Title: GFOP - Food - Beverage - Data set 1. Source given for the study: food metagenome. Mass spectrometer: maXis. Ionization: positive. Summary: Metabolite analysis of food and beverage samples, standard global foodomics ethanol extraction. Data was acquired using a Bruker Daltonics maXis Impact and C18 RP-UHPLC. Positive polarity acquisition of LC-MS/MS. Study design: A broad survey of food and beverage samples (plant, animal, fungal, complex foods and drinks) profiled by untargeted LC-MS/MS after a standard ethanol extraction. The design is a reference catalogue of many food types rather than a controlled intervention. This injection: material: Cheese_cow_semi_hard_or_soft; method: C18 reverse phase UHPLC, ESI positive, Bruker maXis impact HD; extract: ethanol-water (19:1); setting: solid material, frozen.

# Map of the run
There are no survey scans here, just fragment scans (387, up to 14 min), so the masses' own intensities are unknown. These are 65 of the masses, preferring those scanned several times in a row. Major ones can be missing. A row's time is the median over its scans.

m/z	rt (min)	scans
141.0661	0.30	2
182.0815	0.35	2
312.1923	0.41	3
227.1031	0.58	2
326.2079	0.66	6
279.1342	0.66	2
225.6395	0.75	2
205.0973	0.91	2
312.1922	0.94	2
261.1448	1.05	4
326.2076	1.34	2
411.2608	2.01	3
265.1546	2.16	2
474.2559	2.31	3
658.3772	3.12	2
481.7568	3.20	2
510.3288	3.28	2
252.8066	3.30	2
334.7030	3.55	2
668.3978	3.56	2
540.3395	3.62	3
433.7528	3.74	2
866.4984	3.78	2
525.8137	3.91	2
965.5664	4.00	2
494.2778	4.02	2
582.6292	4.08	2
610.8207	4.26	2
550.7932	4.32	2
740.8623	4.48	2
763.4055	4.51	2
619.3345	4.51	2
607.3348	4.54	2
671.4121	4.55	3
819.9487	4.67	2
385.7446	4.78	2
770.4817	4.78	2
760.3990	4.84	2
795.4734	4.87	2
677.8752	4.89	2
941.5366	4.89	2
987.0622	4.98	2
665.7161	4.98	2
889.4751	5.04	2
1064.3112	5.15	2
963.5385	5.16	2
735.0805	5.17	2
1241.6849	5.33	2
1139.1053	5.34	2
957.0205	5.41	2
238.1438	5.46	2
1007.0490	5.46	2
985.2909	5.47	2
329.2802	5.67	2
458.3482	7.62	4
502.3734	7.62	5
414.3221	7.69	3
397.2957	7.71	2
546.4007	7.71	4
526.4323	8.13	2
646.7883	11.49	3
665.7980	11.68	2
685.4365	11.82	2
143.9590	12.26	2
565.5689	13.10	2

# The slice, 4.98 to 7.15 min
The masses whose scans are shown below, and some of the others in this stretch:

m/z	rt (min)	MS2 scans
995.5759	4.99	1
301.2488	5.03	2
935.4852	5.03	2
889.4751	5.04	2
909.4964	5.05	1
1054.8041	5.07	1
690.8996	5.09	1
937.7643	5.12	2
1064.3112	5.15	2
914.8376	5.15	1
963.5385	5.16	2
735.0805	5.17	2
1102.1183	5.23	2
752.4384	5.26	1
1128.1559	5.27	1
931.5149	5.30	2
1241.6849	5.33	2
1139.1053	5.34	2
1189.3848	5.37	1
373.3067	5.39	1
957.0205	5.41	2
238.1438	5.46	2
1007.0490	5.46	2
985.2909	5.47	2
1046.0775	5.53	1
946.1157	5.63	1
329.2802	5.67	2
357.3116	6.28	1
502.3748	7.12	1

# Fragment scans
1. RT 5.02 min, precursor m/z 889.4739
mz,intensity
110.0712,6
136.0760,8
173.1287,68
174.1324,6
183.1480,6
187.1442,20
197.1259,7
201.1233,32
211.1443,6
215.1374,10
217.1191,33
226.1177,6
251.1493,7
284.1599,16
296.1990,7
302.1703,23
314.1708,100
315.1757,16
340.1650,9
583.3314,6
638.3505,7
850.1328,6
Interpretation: Low-mass fragments fit 173.1287 C8H17N2O2+, 136.0760 C8H10NO+, 110.0712 C5H8N3+.

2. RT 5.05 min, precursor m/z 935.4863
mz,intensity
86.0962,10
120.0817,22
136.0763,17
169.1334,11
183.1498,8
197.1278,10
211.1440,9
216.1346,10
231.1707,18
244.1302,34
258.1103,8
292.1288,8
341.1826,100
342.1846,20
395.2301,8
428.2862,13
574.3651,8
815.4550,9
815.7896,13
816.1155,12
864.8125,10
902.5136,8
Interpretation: Low-mass fragments fit 169.1334 C9H17N2O+, 86.0962 C5H12N+.

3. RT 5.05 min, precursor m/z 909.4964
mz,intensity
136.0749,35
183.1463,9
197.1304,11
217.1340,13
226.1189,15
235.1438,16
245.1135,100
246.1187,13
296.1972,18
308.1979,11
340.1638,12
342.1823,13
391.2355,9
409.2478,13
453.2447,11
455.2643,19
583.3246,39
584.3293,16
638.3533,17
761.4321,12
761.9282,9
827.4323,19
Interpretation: No confident match or formula.

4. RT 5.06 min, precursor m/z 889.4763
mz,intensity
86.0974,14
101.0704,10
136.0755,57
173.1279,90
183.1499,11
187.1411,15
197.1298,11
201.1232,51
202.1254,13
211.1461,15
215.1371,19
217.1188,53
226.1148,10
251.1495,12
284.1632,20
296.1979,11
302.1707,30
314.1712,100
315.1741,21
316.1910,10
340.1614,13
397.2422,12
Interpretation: Low-mass fragments fit 136.0755 C8H10NO+. Possible markers: 136.0755 (tyrosine immonium).

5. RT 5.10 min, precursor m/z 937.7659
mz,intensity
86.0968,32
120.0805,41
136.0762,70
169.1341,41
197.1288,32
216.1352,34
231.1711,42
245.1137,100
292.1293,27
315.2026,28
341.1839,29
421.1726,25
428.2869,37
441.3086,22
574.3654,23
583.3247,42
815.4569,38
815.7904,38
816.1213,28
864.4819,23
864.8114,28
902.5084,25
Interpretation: Low-mass fragments fit 169.1341 C9H17N2O+, 136.0762 C8H10NO+, 120.0805 C8H10N+, 86.0968 C5H12N+. Possible markers: 136.0762 (tyrosine immonium), 120.0805 (phenylalanine immonium), 86.0968 (leucine or isoleucine immonium).

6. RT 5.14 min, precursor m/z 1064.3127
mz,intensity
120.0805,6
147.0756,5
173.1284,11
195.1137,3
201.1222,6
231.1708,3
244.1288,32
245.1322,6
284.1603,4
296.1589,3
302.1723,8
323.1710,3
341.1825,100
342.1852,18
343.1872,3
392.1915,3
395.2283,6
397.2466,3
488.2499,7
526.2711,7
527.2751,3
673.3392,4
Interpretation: Low-mass fragments fit 173.1284 C8H17N2O2+, 120.0805 C8H10N+.

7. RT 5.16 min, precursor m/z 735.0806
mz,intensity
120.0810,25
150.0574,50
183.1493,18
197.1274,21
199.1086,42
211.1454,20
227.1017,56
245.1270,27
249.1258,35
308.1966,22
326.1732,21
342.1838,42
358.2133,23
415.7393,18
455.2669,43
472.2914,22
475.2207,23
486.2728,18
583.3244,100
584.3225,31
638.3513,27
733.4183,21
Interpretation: Low-mass fragments fit 120.0810 C8H10N+. Possible markers: 120.0810 (phenylalanine immonium).

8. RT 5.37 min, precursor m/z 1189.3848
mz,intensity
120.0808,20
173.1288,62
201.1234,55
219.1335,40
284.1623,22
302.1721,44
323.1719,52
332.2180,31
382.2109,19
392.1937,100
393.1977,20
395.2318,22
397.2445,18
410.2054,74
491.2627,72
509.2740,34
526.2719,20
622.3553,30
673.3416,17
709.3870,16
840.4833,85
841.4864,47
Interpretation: Low-mass fragments fit 173.1288 C8H17N2O2+, 120.0808 C8H10N+. Possible markers: 120.0808 (phenylalanine immonium).

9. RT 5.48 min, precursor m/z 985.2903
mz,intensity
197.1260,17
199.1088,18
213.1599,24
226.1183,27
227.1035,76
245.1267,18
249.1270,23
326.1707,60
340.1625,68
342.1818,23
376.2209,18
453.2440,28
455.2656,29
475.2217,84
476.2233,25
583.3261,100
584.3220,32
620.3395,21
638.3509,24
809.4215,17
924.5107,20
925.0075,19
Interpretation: No annotation.

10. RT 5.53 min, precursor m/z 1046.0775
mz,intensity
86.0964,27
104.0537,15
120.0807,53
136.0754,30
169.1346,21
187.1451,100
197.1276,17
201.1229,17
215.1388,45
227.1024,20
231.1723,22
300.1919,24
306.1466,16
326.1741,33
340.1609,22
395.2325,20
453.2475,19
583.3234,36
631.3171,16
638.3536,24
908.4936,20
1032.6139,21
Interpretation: Low-mass fragments fit 136.0754 C8H10NO+, 120.0807 C8H10N+, 86.0964 C5H12N+. Possible markers: 136.0754 (tyrosine immonium), 120.0807 (phenylalanine immonium), 86.0964 (leucine or isoleucine immonium).

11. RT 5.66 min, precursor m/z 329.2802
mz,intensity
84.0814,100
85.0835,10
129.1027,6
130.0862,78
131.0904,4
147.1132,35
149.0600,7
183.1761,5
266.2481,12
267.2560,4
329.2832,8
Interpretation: [M+H]+ of C18H36N2O3; a weak lead is Lauroyl Lysine, CCCCCCCCCCCC(=O)NCCCCC(N)C(=O)O or something close to it. Class: Carboxylic acids and derivatives.
Annotated peaks:
  84.0814 = C5H10N+
  129.1027 = C6H13N2O+
  130.0862 = C6H12NO2+
  147.1132 = C6H15N2O2+
  149.0600 = C9H9O2+
  266.2481 = C17H32NO+
  329.2832 = precursor

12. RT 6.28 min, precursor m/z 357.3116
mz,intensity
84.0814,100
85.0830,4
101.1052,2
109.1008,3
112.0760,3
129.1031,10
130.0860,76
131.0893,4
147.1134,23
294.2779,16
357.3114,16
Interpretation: Ion C20H41N2O3+, likely [M+H]+ of C20H40N2O3; structure open. Class: Carboxylic acids and derivatives.
Annotated peaks:
  84.0814 = C5H10N+
  129.1031 = C6H13N2O+
  130.0860 = C6H12NO2+
  147.1134 = C6H15N2O2+
  357.3114 = precursor
Possible structures for C20H40N2O3 [M+H]+ (probability):
  N6-myristoyl lysine, CCCCCCCCCCCCCC(=O)NCCCCC(N)C(=O)O 13%
  Lys-C14:0, CCCCCCCCCCCCCC(=O)NC(CCCCN)C(=O)O 13%
  not listed 74%

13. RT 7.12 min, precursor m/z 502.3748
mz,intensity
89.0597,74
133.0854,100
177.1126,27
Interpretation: Ion formula C27H52NO7+; adduct and structure open.

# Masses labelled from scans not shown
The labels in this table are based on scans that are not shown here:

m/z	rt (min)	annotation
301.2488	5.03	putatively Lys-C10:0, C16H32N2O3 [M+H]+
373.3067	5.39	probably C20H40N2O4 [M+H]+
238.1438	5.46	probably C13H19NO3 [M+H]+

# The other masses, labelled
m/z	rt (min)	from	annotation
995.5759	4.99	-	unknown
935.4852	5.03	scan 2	unknown
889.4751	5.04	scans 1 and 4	unknown
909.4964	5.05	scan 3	unknown
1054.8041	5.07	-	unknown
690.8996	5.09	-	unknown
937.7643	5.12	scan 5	unknown
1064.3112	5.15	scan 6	unknown
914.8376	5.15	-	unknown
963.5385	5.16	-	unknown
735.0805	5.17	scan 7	unknown
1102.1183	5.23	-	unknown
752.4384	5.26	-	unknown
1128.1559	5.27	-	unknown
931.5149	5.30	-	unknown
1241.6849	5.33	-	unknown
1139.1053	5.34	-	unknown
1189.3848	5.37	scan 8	unknown
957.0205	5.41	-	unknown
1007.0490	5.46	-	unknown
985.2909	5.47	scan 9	unknown
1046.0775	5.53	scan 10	unknown
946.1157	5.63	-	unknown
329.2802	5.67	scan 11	tentatively Lauroyl Lysine or an isomer, C18H36N2O3 [M+H]+
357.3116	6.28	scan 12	probably C20H40N2O3 [M+H]+
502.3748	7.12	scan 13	C27H52NO7+